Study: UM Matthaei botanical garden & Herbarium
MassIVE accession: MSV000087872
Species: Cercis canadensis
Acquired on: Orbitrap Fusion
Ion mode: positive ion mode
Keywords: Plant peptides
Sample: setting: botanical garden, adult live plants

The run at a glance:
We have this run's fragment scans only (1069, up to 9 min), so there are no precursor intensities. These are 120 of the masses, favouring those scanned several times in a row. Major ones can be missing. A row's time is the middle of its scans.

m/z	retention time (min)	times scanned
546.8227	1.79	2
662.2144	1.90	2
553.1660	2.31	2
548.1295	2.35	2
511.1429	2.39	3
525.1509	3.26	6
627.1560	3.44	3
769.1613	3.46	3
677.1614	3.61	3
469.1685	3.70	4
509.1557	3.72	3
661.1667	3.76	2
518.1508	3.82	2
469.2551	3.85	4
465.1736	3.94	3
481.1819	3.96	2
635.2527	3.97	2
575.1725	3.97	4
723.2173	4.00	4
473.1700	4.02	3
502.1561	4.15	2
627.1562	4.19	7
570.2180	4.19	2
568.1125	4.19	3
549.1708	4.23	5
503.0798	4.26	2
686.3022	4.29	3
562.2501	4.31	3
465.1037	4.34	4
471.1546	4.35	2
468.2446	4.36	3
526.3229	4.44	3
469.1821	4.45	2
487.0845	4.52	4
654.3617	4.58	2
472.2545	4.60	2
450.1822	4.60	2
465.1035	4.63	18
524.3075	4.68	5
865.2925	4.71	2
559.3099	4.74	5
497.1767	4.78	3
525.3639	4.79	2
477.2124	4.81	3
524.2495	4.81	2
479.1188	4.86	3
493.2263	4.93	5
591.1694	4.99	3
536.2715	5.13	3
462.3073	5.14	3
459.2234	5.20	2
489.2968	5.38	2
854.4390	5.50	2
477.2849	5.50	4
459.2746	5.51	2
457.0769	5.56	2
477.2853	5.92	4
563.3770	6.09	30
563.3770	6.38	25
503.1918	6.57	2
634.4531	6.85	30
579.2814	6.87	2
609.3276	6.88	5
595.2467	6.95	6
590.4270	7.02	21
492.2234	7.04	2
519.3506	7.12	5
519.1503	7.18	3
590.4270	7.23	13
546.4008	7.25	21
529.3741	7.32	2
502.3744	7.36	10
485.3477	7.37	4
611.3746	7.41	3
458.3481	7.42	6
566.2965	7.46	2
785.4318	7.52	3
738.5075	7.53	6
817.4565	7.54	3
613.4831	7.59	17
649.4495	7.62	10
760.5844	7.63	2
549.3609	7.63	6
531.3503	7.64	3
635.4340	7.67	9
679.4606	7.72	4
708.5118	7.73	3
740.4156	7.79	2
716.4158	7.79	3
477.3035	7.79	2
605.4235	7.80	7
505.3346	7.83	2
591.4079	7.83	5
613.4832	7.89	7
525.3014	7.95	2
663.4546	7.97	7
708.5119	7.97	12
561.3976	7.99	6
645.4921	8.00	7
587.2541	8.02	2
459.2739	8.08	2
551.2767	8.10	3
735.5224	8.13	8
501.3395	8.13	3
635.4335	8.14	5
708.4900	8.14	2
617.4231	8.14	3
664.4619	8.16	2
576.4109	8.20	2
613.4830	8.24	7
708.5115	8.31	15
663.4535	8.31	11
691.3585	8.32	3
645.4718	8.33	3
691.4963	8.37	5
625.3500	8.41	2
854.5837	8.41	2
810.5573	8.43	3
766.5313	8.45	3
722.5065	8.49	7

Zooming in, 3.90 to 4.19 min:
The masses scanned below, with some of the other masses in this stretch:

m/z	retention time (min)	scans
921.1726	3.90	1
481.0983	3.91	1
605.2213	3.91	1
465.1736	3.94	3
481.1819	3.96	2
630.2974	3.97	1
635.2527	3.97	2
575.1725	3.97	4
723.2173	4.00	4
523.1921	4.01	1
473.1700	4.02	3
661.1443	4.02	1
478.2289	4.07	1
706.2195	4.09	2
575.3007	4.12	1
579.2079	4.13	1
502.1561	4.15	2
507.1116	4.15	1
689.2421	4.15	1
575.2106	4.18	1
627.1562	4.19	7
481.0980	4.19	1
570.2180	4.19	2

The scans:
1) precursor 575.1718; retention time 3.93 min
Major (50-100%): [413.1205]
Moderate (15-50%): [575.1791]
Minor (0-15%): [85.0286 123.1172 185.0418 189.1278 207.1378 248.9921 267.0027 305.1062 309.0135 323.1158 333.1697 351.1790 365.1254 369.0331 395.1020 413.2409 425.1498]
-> Likely formula C26H32O13 ([M+Na]+, ion C26H32NaO13+). Confidence 0.77.
Fragment ions:
- 123.1172 C9H15+
- 185.0418 C6H10NaO5+
- 189.1278 C13H17O+
- 207.1378 C13H19O2+
- 365.1254 C18H21O8+
- 413.1205 C20H22NaO8+
- 575.1791 C26H32NaO13+ (precursor)

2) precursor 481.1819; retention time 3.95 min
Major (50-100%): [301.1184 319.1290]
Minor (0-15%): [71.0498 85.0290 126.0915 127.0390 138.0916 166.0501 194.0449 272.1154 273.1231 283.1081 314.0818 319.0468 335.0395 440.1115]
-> Likely formula C22H28N2O10 ([M+H]+, ion C22H29N2O10+). A better scan would help confirm this. Confidence 0.85.
Fragment ions:
- 85.0290 C4H5O2+
- 126.0915 C7H12NO+
- 166.0501 C8H8NO3+
- 273.1231 C15H17N2O3+
- 283.1081 C16H15N2O3+
- 301.1184 C16H17N2O4+
- 319.0468 C15H11O8+
- 319.1290 C16H19N2O5+
- 335.0395 C15H11O9+

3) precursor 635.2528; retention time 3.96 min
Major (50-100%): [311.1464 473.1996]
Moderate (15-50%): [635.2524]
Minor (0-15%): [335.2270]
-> Best ion formula, uncertain: C26H44NaO16+. Confidence 0.52.
Fragment ions:
- 311.1464 C14H24NaO6+
- 473.1996 C20H34NaO11+
- 635.2524 C26H44NaO16+ (precursor)

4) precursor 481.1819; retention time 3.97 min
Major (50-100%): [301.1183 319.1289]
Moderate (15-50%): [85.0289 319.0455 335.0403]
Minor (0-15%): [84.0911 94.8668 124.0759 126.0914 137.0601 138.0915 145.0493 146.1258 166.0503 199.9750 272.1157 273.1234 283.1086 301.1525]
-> Likely formula C22H28N2O10 ([M+H]+, ion C22H29N2O10+). A better scan would help confirm this. Confidence 0.75.
Fragment ions:
- 85.0289 C4H5O2+
- 124.0759 C7H10NO+
- 126.0914 C7H12NO+
- 137.0601 C8H9O2+
- 272.1157 C15H16N2O3+•
- 273.1234 C15H17N2O3+
- 283.1086 C16H15N2O3+
- 301.1183 C16H17N2O4+
- 319.0455 C15H11O8+
- 319.1289 C16H19N2O5+
- 335.0403 C15H11O9+

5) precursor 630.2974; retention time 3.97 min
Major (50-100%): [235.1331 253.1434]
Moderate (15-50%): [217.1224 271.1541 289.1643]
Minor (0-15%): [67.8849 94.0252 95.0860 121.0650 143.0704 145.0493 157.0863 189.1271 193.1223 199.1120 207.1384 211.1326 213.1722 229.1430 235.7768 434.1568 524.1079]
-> Likely formula C26H44O16 ([M+NH4]+, ion C26H48NO16+). Confidence 0.99.
Fragment ions:
- 121.0650 C8H9O+
- 143.0704 C7H11O3+
- 157.0863 C8H13O3+
- 189.1271 C13H17O+
- 193.1223 C12H17O2+
- 207.1384 C13H19O2+
- 211.1326 C12H19O3+
- 217.1224 C14H17O2+
- 229.1430 C12H21O4+
- 235.1331 C14H19O3+
- 253.1434 C14H21O4+
- 271.1541 C14H23O5+
- 289.1643 C14H25O6+

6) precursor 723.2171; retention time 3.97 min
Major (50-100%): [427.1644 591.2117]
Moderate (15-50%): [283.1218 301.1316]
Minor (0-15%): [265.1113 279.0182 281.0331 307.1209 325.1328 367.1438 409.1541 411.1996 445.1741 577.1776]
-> Best ion formula, uncertain: C33H39O18+. A better scan would help confirm this.

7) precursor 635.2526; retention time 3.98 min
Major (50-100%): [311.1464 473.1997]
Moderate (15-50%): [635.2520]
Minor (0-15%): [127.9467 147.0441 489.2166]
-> Appears at about the same time as scan 5, and together they fit one molecule, C26H44O16, as [M+NH4]+ there and [M+Na]+ here. The ion is then C26H44NaO16+.
Fragment ions:
- 311.1464 C14H24NaO6+
- 473.1997 C20H34NaO11+
- 635.2520 C26H44NaO16+ (precursor)

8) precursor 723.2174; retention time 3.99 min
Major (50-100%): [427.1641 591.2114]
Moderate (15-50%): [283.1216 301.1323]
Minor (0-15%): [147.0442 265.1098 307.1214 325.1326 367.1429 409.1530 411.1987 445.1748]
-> Best ion formula, uncertain: C33H39O18+. A better scan would help confirm this.

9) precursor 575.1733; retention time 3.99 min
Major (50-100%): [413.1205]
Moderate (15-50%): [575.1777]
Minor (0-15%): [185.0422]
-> Likely formula C26H32O13 ([M+Na]+, ion C26H32NaO13+). Confidence 0.96.
Fragment ions:
- 185.0422 C6H10NaO5+
- 413.1205 C20H22NaO8+
- 575.1777 C26H32NaO13+ (precursor)

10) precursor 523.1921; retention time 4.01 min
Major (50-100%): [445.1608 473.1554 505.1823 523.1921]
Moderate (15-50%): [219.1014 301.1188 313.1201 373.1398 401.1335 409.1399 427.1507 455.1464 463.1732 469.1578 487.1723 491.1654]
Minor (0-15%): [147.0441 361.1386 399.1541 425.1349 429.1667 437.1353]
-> Neutral losses: H2O to 505.1823, CH4O to 491.1654, 2 H2O to 487.1723, C2H4O2 to 463.1732. Formula candidates: C24H31N2O11+ 0.67. If C24H31N2O11+: peaks explained: 505.1823 C24H29N2O10+, 491.1654 C23H27N2O10+, 487.1723 C24H27N2O9+, 473.1554 C23H25N2O9+, 463.1732 C22H27N2O9+, 455.1464 C23H23N2O8+, 445.1608 C22H25N2O8+, 437.1353 C23H21N2O7+, 429.1667 C22H25N2O7+, 427.1507 C22H23N2O7+, 425.1349 C22H21N2O7+, 409.1399 C22H21N2O6+, 401.1335 C20H21N2O7+, 373.1398 C19H21N2O6+, 361.1386 C18H21N2O6+, 313.1201 C17H17N2O4+, 301.1188 C16H17N2O4+, 219.1014 C13H15O3+, 147.0441 C9H7O2+. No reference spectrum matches.

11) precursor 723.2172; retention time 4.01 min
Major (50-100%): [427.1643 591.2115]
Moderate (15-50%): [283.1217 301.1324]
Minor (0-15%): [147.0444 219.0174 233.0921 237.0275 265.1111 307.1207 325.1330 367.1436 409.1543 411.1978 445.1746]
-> Best ion formula, uncertain: C33H39O18+. A better scan would help confirm this.

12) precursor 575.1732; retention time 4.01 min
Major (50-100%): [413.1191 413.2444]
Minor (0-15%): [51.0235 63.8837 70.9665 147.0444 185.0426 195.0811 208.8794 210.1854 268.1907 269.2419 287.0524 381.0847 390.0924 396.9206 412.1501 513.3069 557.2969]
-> Best ion formula, uncertain: C26H32NaO13+.

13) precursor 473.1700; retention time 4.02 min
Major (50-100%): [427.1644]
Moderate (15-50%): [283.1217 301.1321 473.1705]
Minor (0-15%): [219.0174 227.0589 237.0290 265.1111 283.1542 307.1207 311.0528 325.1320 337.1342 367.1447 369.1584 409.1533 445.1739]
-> Neutral losses: CH2O2 to 427.1644. Formula candidates: C19H29N4O8S+ 0.12. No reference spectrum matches.

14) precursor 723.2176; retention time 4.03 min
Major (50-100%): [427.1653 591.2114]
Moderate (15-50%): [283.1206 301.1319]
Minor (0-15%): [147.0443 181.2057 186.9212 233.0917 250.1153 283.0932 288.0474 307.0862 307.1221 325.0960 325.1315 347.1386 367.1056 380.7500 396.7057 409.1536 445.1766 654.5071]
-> Best ion formula, uncertain: C33H39O18+. A better scan would help confirm this.

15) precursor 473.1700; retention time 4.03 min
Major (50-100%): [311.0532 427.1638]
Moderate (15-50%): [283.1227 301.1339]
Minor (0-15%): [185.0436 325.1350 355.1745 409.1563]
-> Neutral losses: CH2O2 to 427.1638, CH2O2 + H2O to 409.1563. Formula candidates: C19H29N4O8S+ 0.11. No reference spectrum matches.

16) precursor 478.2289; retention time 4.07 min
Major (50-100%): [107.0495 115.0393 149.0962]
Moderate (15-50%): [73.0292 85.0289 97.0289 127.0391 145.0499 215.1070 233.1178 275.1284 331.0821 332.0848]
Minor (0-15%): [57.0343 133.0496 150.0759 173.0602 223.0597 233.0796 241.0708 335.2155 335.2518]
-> Tentative: 4-(4-Hydroxyphenyl)-2-butanyl 6-O-[(4xi)-alpha-L-threo-pentofuranosyl]-beta-D-glucopyranoside (C21H32O11, [M+NH4]+), CC(CCc1ccc(O)cc1)OC1OC(COC2OC(CO)C(O)C2O)C(O)C(O)C1O, or a close isomer.
Fragment ions:
- 73.0292 C3H5O2+
- 85.0289 C4H5O2+
- 97.0289 C5H5O2+
- 107.0495 C7H7O+
- 115.0393 C5H7O3+
- 127.0391 C6H7O3+
- 133.0496 C5H9O4+
- 145.0499 C6H9O4+
- 149.0962 C10H13O+
- 150.0759 C5H12NO4+
- 173.0602 C11H9O2+
- 215.1070 C14H15O2+
- 223.0597 C11H11O5+
- 233.1178 C14H17O3+
- 241.0708 C11H13O6+

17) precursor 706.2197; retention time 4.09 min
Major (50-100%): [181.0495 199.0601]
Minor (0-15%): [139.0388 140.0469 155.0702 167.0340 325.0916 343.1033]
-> Likely formula C29H36O19 ([M+NH4]+, ion C29H40NO19+). Confidence 0.97.
Fragment ions:
- 155.0702 C8H11O3+
- 167.0340 C8H7O4+
- 181.0495 C9H9O4+
- 199.0601 C9H11O5+
- 343.1033 C15H19O9+

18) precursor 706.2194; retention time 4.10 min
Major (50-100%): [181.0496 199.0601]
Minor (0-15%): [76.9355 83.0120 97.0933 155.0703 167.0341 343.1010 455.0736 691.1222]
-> Likely formula C29H36O19 ([M+NH4]+, ion C29H40NO19+). Confidence 0.97. Likely class: Tannins.
Fragment ions:
- 155.0703 C8H11O3+
- 167.0341 C8H7O4+
- 181.0496 C9H9O4+
- 199.0601 C9H11O5+

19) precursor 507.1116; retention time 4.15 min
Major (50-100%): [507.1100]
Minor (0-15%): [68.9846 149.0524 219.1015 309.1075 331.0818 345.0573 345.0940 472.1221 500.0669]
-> Best ion formula, uncertain: C21H24NaO13+. Confidence 0.66.
Fragment ions:
- 219.1015 C13H15O3+
- 331.0818 C17H15O7+
- 345.0573 C15H14NaO8+
- 345.0940 C16H18NaO7+
- 507.1100 C21H24NaO13+ (precursor)

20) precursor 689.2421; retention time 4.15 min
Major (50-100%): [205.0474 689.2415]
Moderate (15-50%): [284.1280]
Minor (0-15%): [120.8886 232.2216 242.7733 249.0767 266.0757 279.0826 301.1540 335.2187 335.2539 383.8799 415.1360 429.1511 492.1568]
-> Likely formula C32H42O15 ([M+Na]+, ion C32H42NaO15+). A better scan would help confirm this. Confidence 0.76.
Fragment ions:
- 205.0474 C9H10NaO4+
- 249.0767 C13H13O5+
- 279.0826 C21H11O+
- 335.2187 C18H32NaO4+
- 415.1360 C20H24NaO8+
- 429.1511 C21H26NaO8+
- 689.2415 C32H42NaO15+ (precursor)

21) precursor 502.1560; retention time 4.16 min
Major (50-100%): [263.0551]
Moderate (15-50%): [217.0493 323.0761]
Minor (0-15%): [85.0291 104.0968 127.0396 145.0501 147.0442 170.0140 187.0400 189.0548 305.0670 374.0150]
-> Likely formula C21H24O13 ([M+NH4]+, ion C21H28NO13+). Confidence 0.99.
Candidates for C21H24O13 [M+NH4]+, with the chance of each:
- 7% O=C1CC(c2ccc(O)cc2)C2(O1)C(=O)OC1C(OC3OC(CO)C(O)C(O)C3O)COC12O
- 4% O=C1CC(c2ccc(O)cc2)C2(O1)C(=O)OC1C(O)COC12OC1OC(CO)C(O)C(O)C1O
- 89% not listed
Fragment ions:
- 85.0291 C4H5O2+
- 145.0501 C6H9O4+
- 147.0442 C9H7O2+
- 217.0493 C12H9O4+
- 263.0551 C13H11O6+
- 305.0670 C15H13O7+
- 323.0761 C15H15O8+

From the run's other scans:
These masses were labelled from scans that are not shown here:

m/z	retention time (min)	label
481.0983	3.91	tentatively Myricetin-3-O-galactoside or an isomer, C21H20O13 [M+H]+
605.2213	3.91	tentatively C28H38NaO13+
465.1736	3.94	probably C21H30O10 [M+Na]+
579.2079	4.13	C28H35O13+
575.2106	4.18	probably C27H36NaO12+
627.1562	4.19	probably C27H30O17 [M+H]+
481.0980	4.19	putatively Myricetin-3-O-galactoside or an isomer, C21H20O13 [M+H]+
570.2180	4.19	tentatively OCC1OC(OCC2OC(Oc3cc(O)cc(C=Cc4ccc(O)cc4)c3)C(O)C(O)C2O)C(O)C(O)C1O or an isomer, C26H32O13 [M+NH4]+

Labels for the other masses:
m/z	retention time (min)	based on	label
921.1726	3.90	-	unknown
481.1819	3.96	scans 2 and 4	probably C22H28N2O10 [M+H]+
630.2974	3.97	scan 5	probably C26H44O16 [M+NH4]+
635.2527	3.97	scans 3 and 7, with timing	probably [M+Na]+ of the molecule that gives 630.2974 (C26H44O16)
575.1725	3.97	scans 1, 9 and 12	probably C26H32O13 [M+Na]+
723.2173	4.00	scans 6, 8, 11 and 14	tentatively C33H39O18+
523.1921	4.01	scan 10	unknown
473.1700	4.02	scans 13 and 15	unknown
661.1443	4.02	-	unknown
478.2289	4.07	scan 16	tentatively 4-(4-Hydroxyphenyl)-2-butanyl 6-O-[(4xi)-alpha-L-threo-pentofuranosyl]-beta-D-glucopyranoside or an isomer, C21H32O11 [M+NH4]+
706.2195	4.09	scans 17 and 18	probably C29H36O19 [M+NH4]+
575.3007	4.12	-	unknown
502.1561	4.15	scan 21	probably C21H24O13 [M+NH4]+
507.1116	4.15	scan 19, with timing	probably [M+Na]+ of the molecule that gives 502.1561 (C21H24O13)
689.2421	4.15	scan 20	probably C32H42O15 [M+Na]+

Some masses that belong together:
- At 3.97 min, 2 masses probably come from one molecule, C26H44O16: 630.2974 [M+NH4]+ and 635.2527 [M+Na]+.
- At 4.15 min, 2 masses probably come from one molecule, C21H24O13: 502.1561 [M+NH4]+ and 507.1116 [M+Na]+.